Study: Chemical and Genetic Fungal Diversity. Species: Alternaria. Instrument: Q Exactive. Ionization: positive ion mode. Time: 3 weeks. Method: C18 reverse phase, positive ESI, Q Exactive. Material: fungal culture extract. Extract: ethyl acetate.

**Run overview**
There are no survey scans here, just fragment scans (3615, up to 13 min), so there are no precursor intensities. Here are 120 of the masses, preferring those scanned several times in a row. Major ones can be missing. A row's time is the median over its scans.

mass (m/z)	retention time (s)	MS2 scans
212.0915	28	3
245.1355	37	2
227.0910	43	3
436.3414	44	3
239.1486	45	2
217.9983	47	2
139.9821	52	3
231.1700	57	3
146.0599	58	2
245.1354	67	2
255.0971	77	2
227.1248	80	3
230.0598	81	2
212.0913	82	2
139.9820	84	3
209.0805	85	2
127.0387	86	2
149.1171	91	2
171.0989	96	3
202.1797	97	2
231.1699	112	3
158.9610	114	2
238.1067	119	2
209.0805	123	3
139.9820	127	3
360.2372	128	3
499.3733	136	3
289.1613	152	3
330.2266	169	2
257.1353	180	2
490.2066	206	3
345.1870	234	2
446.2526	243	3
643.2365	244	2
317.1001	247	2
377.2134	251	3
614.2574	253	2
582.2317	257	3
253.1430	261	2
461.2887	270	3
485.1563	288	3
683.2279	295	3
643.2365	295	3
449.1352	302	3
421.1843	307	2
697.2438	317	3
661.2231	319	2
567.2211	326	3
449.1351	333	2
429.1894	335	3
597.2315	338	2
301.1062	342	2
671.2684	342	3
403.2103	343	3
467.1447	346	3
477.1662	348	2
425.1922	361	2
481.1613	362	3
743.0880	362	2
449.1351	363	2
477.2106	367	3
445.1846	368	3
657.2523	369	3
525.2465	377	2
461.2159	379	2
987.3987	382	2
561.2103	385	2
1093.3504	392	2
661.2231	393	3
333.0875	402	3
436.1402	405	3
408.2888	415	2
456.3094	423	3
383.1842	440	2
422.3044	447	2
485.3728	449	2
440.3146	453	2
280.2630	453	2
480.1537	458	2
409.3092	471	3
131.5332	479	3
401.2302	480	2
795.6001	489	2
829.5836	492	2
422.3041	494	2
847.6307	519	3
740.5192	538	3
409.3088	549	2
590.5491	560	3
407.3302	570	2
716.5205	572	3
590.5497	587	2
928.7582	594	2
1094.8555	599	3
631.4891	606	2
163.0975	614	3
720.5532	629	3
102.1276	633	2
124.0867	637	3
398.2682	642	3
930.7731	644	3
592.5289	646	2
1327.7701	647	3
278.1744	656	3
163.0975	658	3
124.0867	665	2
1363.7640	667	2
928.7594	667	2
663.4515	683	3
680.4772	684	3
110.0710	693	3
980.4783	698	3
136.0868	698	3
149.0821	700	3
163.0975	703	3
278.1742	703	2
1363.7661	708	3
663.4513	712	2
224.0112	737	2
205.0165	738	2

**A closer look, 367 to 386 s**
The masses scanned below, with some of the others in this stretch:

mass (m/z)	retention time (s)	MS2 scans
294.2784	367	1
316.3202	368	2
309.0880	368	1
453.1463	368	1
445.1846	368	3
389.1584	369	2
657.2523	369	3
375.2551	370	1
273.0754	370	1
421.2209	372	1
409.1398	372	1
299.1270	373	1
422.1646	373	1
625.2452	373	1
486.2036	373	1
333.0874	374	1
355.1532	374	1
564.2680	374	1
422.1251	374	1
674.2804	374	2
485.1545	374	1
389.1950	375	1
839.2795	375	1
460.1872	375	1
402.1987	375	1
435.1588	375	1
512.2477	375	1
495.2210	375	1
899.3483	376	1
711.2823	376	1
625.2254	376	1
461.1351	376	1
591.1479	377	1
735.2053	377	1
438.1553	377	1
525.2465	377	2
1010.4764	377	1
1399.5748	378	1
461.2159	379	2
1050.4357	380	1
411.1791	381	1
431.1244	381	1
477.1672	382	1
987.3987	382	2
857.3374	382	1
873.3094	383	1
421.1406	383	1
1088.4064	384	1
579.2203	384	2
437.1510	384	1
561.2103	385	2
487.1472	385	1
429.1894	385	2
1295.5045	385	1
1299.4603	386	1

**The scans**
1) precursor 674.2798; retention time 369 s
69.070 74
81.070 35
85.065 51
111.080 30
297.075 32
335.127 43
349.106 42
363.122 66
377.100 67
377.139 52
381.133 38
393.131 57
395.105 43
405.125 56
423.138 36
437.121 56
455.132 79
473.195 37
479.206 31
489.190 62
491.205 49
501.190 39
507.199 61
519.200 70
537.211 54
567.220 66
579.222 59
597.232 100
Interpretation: Ion formula C34H44NO13+; adduct and structure open. Another ion of the same compound would help confirm this.
Assigned peaks:
- 69.070: C5H9+
- 81.070: C6H9+
- 85.065: C5H9O+
- 111.080: C7H11O+
- 297.075: C17H13O5+
- 335.127: C21H19O4+
- 349.106: C21H17O5+
- 363.122: C22H19O5+
- 377.100: C22H17O6+
- 377.139: C23H21O5+
- 381.133: C22H21O6+
- 393.131: C23H21O6+
- 395.105: C14H21NO12+•
- 405.125: C16H23NO11+•
- 423.138: C16H25NO12+•
- 437.121: C24H21O8+
- 455.132: C24H23O9+
- 479.206: C28H31O7+
- 491.205: C29H31O7+
- 507.199: C29H31O8+
- 537.211: C30H33O9+
- 567.220: C31H35O10+
- 579.222: C32H35O10+
- 597.232: C32H37O11+ (C2H7NO2 lost)

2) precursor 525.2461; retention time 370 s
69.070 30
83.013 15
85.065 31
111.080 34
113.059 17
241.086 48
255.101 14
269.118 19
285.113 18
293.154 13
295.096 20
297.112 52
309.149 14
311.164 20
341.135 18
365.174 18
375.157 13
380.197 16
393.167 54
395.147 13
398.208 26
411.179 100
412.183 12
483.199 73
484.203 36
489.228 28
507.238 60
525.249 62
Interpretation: Level 4: C30H37O8+.
Assigned peaks:
- 69.070: C5H9+
- 83.013: C4H3O2+
- 85.065: C5H9O+
- 111.080: C7H11O+
- 113.059: C6H9O2+
- 241.086: C15H13O3+
- 255.101: C16H15O3+
- 269.118: C17H17O3+
- 285.113: C17H17O4+
- 293.154: C20H21O2+
- 295.096: C18H15O4+
- 297.112: C18H17O4+
- 309.149: C20H21O3+
- 311.164: C20H23O3+
- 365.174: C23H25O4+
- 375.157: C24H23O4+
- 380.197: C24H28O4+•
- 393.167: C24H25O5+
- 395.147: C23H23O6+
- 398.208: C24H30O5+•
- 411.179: C24H27O6+
- 483.199: C27H31O8+ (C3H6 lost)
- 489.228: C30H33O6+ (2 H2O lost)
- 507.238: C30H35O7+ (H2O lost)
- 525.249: precursor

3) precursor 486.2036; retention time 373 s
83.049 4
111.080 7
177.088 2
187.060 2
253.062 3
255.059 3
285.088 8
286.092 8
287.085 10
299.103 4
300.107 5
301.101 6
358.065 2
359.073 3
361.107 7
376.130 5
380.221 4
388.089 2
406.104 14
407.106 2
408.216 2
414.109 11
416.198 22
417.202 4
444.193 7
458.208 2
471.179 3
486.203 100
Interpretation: Precursor loses C2H2O to 444.193. Low-mass fragments fit 111.080 C7H11O+, 83.049 C5H7O+. No formula scored well. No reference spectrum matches.

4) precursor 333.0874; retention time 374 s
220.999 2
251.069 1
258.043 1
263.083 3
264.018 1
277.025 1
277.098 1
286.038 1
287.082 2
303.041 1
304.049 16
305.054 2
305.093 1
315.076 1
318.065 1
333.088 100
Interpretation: Reads as metal adduct ion.

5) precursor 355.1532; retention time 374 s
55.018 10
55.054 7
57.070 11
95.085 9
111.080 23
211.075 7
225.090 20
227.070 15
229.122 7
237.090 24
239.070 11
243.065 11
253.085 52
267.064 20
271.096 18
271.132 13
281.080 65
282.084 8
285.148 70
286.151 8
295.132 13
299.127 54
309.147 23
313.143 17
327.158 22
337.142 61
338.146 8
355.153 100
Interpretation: Ion formula C21H23O5+; adduct and structure open.
Assigned peaks:
- 55.018: C3H3O+
- 55.054: C4H7+
- 57.070: C4H9+
- 95.085: C7H11+
- 111.080: C7H11O+
- 211.075: C14H11O2+
- 225.090: C15H13O2+
- 227.070: C14H11O3+
- 229.122: C15H17O2+
- 237.090: C16H13O2+
- 239.070: C15H11O3+
- 243.065: C14H11O4+
- 253.085: C16H13O3+
- 267.064: C16H11O4+ (C5H12O lost)
- 271.096: C16H15O4+ (C5H8O lost)
- 271.132: C17H19O3+ (C4H4O2 lost)
- 281.080: C17H13O4+ (C4H10O lost)
- 285.148: C18H21O3+ (C3H2O2 lost)
- 295.132: C19H19O3+ (C2H4O2 lost)
- 299.127: C18H19O4+ (C3H4O lost)
- 309.147: C20H21O3+ (CH2O2 lost)
- 313.143: C19H21O4+ (C2H2O lost)
- 327.158: C20H23O4+ (CO lost)
- 337.142: C21H21O4+ (H2O lost)
- 355.153: precursor

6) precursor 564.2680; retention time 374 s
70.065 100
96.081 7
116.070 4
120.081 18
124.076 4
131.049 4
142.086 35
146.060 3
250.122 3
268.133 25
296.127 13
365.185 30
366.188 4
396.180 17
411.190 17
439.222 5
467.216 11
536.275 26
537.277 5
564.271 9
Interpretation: Likely formula C31H37N3O7 ([M+H]+, ion C31H38N3O7+). Class: Peptidomimetics.
Assigned peaks:
- 70.065: C4H8N+
- 96.081: C6H10N+
- 116.070: C5H10NO2+
- 120.081: C8H10N+
- 124.076: C7H10NO+
- 142.086: C7H12NO2+
- 268.133: C17H18NO2+
- 296.127: C18H18NO3+
- 365.185: C22H25N2O3+
- 396.180: C23H26NO5+
- 411.190: C23H27N2O5+
- 439.222: C25H31N2O5+
- 467.216: C26H31N2O6+ (C5H7NO lost)
- 536.275: C30H38N3O6+ (CO lost)
- 564.271: precursor
Ranked candidates for C31H37N3O7 [M+H]+:
- CC1NC(=O)C(C(C)C)OC(=O)C(Cc2ccccc2)NC(=O)C(Cc2ccccc2)OC(=O)C2CCCN2C1=O (in silico): 18%
- something else: 82%

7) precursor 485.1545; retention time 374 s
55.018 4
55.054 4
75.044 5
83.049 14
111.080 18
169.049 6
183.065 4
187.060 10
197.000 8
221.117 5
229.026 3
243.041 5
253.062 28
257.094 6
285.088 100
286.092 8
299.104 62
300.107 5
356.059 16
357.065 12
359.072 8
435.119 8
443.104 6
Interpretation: Low-mass fragments fit 111.080 C7H11O+, 83.049 C5H7O+, 75.044 C3H7O2+. No formula scored well. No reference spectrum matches.

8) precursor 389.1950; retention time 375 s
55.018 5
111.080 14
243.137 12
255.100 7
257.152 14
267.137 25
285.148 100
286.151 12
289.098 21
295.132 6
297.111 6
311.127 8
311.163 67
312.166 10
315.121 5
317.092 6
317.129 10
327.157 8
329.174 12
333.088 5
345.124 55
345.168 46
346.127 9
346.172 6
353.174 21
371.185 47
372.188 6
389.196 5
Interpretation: Likely formula C22H28O6 ([M+H]+, ion C22H29O6+).
Assigned peaks:
- 55.018: C3H3O+
- 111.080: C7H11O+
- 243.137: C16H19O2+
- 255.100: C16H15O3+
- 257.152: C17H21O2+
- 267.137: C18H19O2+
- 285.148: C18H21O3+
- 295.132: C19H19O3+
- 311.127: C19H19O4+
- 311.163: C20H23O3+ (C2H6O3 lost)
- 315.121: C18H19O5+ (C4H10O lost)
- 327.157: C20H23O4+ (C2H6O2 lost)
- 329.174: C20H25O4+ (C2H4O2 lost)
- 345.168: C20H25O5+ (C2H4O lost)
- 353.174: C22H25O4+ (2 H2O lost)
- 371.185: C22H27O5+ (H2O lost)
- 389.196: precursor
Ranked candidates for C22H28O6 [M+H]+:
- CCCC1=CC(O)Oc2c(C(=O)C(C)C(C)O)c(O)c3c(c21)OC(C)(C)C=C3: 16%
- something else: 84%

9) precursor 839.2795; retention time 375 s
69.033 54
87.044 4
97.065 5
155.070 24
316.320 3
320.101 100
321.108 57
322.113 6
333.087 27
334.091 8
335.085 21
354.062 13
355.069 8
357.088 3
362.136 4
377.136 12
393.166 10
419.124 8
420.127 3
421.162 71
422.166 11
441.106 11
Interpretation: Low-mass fragments fit 155.070 C8H11O3+, 97.065 C6H9O+, 69.033 C4H5O+. No formula scored well. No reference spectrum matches.

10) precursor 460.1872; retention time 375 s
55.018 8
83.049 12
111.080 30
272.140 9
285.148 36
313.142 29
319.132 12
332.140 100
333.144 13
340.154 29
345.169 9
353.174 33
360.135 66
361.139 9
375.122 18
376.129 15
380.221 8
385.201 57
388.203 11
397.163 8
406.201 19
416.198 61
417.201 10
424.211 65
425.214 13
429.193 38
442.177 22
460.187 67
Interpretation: Likely formula C25H30ClNO5 ([M+H]+, ion C25H31ClNO5+). Class: Isoquinolines and derivatives.
Assigned peaks:
- 55.018: C3H3O+
- 83.049: C5H7O+
- 111.080: C7H11O+
- 272.140: C14H23ClNO2+
- 285.148: C18H21O3+
- 313.142: C19H21O4+
- 319.132: C18H22ClNO2+•
- 332.140: C19H23ClNO2+
- 340.154: C20H22NO4+
- 345.169: C20H25O5+
- 353.174: C22H25O4+
- 360.135: C20H23ClNO3+
- 375.122: C20H22ClNO4+•
- 376.129: C20H23ClNO4+ (C5H8O lost)
- 380.221: C24H30NO3+ (CHClO2 lost)
- 385.201: C23H29O5+ (C2H2ClN lost)
- 388.203: C23H31ClNO2+ (C2O3 lost)
- 406.201: C25H28NO4+
- 416.198: C24H31ClNO3+ (CO2 lost)
- 424.211: C25H30NO5+ (HCl lost)
- 442.177: C25H29ClNO4+ (H2O lost)
- 460.187: precursor
Ranked candidates for C25H30ClNO5 [M+H]+:
- CCC(C)C=CC1=CC2=C(Cl)C(=O)C3(C)OC(=O)C(C(=O)C(C)CC)=C3C2=CN1CCO (in silico): 14%
- something else: 86%

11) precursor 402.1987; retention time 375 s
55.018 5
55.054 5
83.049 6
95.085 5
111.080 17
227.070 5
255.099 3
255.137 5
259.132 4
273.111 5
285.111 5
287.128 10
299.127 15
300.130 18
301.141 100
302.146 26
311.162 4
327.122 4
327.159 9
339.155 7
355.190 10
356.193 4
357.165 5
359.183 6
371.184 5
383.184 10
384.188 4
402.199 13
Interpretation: Best ion formula, uncertain: C19H29N3NaO5+.
Assigned peaks:
- 55.018: C3H3O+
- 55.054: C4H7+
- 83.049: C5H7O+
- 95.085: C7H11+
- 111.080: C7H11O+
- 255.137: C17H19O2+
- 273.111: C16H17O4+
- 285.111: C17H17O4+
- 287.128: C17H19O4+
- 299.127: C18H19O4+
- 300.130: C14H19N3NaO3+
- 301.141: C16H22NaO4+
- 402.199: precursor

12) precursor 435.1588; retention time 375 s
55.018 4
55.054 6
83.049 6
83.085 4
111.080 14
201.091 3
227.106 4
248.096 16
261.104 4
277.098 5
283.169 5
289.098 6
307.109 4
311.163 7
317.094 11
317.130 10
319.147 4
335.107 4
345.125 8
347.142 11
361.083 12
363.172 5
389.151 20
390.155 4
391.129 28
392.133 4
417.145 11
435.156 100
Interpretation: Reads as metal adduct ion.

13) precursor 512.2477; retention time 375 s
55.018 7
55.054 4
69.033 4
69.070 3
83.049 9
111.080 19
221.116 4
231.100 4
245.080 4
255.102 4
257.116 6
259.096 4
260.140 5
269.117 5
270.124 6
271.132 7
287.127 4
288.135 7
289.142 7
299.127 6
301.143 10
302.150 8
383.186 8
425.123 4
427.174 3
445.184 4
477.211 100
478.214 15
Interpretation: Likely formula C25H34O10 ([M+NH4]+, ion C25H38NO10+).
Assigned peaks:
- 55.018: C3H3O+
- 83.049: C5H7O+
- 111.080: C7H11O+
- 231.100: C14H15O3+
- 245.080: C14H13O4+
- 257.116: C16H17O3+
- 269.117: C17H17O3+
- 271.132: C17H19O3+
- 289.142: C17H21O4+
- 301.143: C18H21O4+
- 477.211: C25H33O9+ (H2O + NH3 lost)

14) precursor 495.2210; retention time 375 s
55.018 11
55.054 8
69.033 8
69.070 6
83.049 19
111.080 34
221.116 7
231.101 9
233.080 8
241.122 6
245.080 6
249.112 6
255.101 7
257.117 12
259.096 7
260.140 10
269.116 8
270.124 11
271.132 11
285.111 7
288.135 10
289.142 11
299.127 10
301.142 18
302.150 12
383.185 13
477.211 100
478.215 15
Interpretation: Comes out with scan 13, and the two masses fit one molecule, C25H34O10, as [M+NH4]+ there and [M+H]+ here. The ion is then C25H35O10+.
Assigned peaks:
- 55.018: C3H3O+
- 55.054: C4H7+
- 69.033: C4H5O+
- 69.070: C5H9+
- 83.049: C5H7O+
- 111.080: C7H11O+
- 221.116: C13H17O3+
- 231.101: C14H15O3+
- 233.080: C13H13O4+
- 241.122: C16H17O2+
- 245.080: C14H13O4+
- 249.112: C14H17O4+
- 255.101: C16H15O3+
- 257.117: C16H17O3+
- 259.096: C15H15O4+
- 260.140: C16H20O3+•
- 269.116: C17H17O3+
- 270.124: C17H18O3+•
- 271.132: C17H19O3+
- 285.111: C17H17O4+
- 289.142: C17H21O4+
- 299.127: C18H19O4+
- 301.142: C18H21O4+
- 302.150: C18H22O4+•
- 383.185: C23H27O5+
- 477.211: C25H33O9+ (H2O lost)

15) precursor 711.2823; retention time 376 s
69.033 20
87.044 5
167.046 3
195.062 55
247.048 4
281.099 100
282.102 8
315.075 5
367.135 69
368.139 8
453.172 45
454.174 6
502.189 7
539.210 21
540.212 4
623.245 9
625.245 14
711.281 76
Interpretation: Ion formula C32H48NaO16+; adduct and structure open.
Assigned peaks:
- 69.033: C4H5O+
- 87.044: C4H7O2+
- 195.062: C8H12NaO4+
- 281.099: C12H18NaO6+
- 367.135: C16H24NaO8+
- 453.172: C20H30NaO10+
- 625.245: C28H42NaO14+ (C4H6O2 lost)
- 711.281: precursor

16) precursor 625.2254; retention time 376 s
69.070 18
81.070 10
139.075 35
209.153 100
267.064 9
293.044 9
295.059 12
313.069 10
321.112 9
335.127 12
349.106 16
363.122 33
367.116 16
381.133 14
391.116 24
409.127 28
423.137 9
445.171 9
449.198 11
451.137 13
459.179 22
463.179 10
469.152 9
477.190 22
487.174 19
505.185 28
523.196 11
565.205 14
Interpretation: Likely formula C33H36O12 ([M+H]+, ion C33H37O12+).
Assigned peaks:
- 69.070: C5H9+
- 81.070: C6H9+
- 139.075: C8H11O2+
- 209.153: C13H21O2+
- 267.064: C16H11O4+
- 293.044: C17H9O5+
- 295.059: C17H11O5+
- 313.069: C17H13O6+
- 321.112: C20H17O4+
- 335.127: C21H19O4+
- 349.106: C21H17O5+
- 363.122: C22H19O5+
- 367.116: C21H19O6+
- 381.133: C22H21O6+
- 391.116: C23H19O6+
- 409.127: C23H21O7+
- 445.171: C20H29O11+
- 451.137: C25H23O8+
- 459.179: C28H27O6+
- 477.190: C28H29O7+
- 487.174: C29H27O7+
- 505.185: C29H29O8+
- 523.196: C29H31O9+
- 565.205: C31H33O10+ (C2H4O2 lost)

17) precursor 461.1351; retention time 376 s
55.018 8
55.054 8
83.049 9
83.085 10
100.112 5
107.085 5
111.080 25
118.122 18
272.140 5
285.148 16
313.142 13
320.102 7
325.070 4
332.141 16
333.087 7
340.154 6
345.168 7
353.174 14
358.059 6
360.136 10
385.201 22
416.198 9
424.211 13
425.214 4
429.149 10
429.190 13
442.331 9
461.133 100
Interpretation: Low-mass fragments fit 118.122 C6H16NO+, 111.080 C7H11O+, 107.085 C8H11+, 100.112 C6H14N+, 83.085 C6H11+, 83.049 C5H7O+, 55.054 C4H7+, 55.018 C3H3O+. No formula scored well. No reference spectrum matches.

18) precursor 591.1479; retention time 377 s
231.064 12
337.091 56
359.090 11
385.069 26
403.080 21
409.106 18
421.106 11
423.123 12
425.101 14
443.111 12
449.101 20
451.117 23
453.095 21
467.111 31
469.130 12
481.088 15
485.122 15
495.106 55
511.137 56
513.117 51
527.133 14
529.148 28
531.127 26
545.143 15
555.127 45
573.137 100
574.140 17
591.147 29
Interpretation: Likely formula C31H26O12 ([M+H]+, ion C31H27O12+).
Assigned peaks:
- 231.064: C13H11O4+
- 337.091: C16H17O8+
- 359.090: C22H15O5+
- 385.069: C23H13O6+
- 403.080: C23H15O7+
- 409.106: C26H17O5+
- 421.106: C27H17O5+
- 423.123: C27H19O5+
- 425.101: C26H17O6+
- 443.111: C26H19O7+
- 449.101: C28H17O6+
- 451.117: C28H19O6+
- 453.095: C27H17O7+
- 467.111: C28H19O7+
- 485.122: C28H21O8+
- 495.106: C29H19O8+
- 511.137: C30H23O8+ (CH4O4 lost)
- 513.117: C29H21O9+ (C2H6O3 lost)
- 527.133: C30H23O9+ (CH2O2 + H2O lost)
- 529.148: C30H25O9+ (CH2O3 lost)
- 531.127: C29H23O10+ (C2H4O2 lost)
- 545.143: C30H25O10+ (CH2O2 lost)
- 555.127: C31H23O10+ (2 H2O lost)
- 573.137: C31H25O11+ (H2O lost)
- 591.147: precursor

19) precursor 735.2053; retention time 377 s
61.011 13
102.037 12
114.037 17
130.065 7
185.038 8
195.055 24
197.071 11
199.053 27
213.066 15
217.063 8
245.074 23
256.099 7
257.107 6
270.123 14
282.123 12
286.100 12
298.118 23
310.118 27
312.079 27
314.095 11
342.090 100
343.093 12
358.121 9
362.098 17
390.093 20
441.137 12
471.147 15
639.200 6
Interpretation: Low-mass fragments fit 130.065 C9H8N+. No formula scored well. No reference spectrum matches.

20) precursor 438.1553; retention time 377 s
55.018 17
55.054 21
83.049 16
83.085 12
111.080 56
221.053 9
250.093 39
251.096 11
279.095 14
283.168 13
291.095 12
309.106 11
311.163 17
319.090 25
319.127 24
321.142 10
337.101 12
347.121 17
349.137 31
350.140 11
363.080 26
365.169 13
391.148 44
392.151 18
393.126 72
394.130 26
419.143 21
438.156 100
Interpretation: Low-mass fragments fit 111.080 C7H11O+, 83.085 C6H11+, 83.049 C5H7O+, 55.054 C4H7+, 55.018 C3H3O+. No formula scored well. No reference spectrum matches.

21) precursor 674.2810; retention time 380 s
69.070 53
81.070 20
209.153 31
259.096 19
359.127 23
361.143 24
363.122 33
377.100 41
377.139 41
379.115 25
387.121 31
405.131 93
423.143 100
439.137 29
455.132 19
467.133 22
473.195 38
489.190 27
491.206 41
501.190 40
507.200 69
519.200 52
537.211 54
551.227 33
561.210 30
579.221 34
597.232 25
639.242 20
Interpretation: Likely formula C34H40O13 ([M+NH4]+, ion C34H44NO13+).
Assigned peaks:
- 69.070: C5H9+
- 81.070: C6H9+
- 209.153: C13H21O2+
- 259.096: C15H15O4+
- 359.127: C23H19O4+
- 361.143: C23H21O4+
- 363.122: C22H19O5+
- 377.100: C22H17O6+
- 377.139: C23H21O5+
- 379.115: C22H19O6+
- 405.131: C24H21O6+
- 423.143: C24H23O7+
- 439.137: C24H23O8+
- 455.132: C24H23O9+
- 467.133: C25H23O9+
- 491.206: C29H31O7+
- 507.200: C29H31O8+
- 537.211: C30H33O9+
- 551.227: C31H35O9+
- 561.210: C32H33O9+
- 579.221: C32H35O10+
- 597.232: C32H37O11+ (C2H7NO2 lost)
- 639.242: C34H39O12+ (H2O + NH3 lost)

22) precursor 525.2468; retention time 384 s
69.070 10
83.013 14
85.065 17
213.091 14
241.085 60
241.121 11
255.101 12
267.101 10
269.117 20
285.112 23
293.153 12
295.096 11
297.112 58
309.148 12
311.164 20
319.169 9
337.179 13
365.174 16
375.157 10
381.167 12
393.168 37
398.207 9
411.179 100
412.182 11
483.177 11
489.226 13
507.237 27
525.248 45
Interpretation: Precursor loses H2O to 507.237, 2 H2O to 489.226. Tentative formulas, best first: C30H37O8+, score 0.88. Assuming C30H37O8+: assigned ions: 507.237 C30H35O7+, 489.226 C30H33O6+, 411.179 C24H27O6+, 393.168 C24H25O5+, 381.167 C23H25O5+, 375.157 C24H23O4+, 365.174 C23H25O4+, 337.179 C22H25O3+, 319.169 C22H23O2+, 311.164 C20H23O3+, 309.148 C20H21O3+, 297.112 C18H17O4+, 295.096 C18H15O4+, 293.153 C20H21O2+, 285.112 C17H17O4+, 269.117 C17H17O3+, 267.101 C17H15O3+, 255.101 C16H15O3+, 241.121 C16H17O2+, 241.085 C15H13O3+, 213.091 C14H13O2+, 85.065 C5H9O+, 83.013 C4H3O2+, 69.070 C5H9+. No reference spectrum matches.

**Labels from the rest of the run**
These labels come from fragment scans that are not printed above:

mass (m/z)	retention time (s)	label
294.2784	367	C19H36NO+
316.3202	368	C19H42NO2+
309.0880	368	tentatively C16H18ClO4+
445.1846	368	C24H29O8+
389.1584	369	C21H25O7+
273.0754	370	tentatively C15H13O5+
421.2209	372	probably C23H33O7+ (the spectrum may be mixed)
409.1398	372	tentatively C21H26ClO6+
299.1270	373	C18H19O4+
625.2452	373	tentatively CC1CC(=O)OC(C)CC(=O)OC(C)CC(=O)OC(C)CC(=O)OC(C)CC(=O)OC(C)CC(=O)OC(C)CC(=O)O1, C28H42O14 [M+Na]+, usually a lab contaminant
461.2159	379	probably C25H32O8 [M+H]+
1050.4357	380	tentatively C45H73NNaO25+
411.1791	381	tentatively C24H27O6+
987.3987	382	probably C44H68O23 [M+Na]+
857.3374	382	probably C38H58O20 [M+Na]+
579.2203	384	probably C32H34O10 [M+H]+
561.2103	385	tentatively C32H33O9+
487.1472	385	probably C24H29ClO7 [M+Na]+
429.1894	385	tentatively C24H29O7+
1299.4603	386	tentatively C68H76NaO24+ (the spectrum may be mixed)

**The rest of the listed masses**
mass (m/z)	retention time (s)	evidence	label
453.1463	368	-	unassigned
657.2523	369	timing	probably [M+H]+ of the molecule that gives 674.2804 (C34H40O13)
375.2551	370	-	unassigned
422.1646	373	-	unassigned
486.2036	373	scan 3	unassigned
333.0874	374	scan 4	probably a metal adduct ion
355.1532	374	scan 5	C21H23O5+
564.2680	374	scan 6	probably C31H37N3O7 [M+H]+
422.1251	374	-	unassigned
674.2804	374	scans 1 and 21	probably C34H40O13 [M+NH4]+
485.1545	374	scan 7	unassigned
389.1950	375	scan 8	probably C22H28O6 [M+H]+
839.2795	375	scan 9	unassigned
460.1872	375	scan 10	probably C25H30ClNO5 [M+H]+
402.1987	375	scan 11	tentatively C19H29N3NaO5+
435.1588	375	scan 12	probably a metal adduct ion
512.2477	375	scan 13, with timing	probably [M+NH4]+ of the molecule that gives 495.2210 (C25H34O10)
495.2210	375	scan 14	probably C25H34O10 [M+H]+
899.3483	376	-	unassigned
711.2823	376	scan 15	C32H48NaO16+
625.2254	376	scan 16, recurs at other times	probably C33H36O12 [M+H]+ (perhaps background, or a peak's tail)
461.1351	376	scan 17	unassigned
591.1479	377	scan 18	probably C31H26O12 [M+H]+
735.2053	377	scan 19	unassigned
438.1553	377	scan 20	unassigned
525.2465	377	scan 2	C30H37O8+
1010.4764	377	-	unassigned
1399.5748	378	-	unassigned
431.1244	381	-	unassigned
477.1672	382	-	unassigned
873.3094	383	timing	probably [M+K]+ of the molecule that gives 857.3374 (C38H58O20)
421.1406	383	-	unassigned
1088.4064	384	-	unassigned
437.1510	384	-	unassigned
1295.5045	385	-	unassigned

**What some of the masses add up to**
- At 374 s, 2 masses probably come from one molecule, C34H40O13: 674.2804 [M+NH4]+ and 657.2523 [M+H]+.
- At 375 s, 2 masses probably come from one molecule, C25H34O10: 495.2210 [M+H]+ and 512.2477 [M+NH4]+.
- At 382 s, 2 masses probably come from one molecule, C38H58O20: 857.3374 [M+Na]+ and 873.3094 [M+K]+.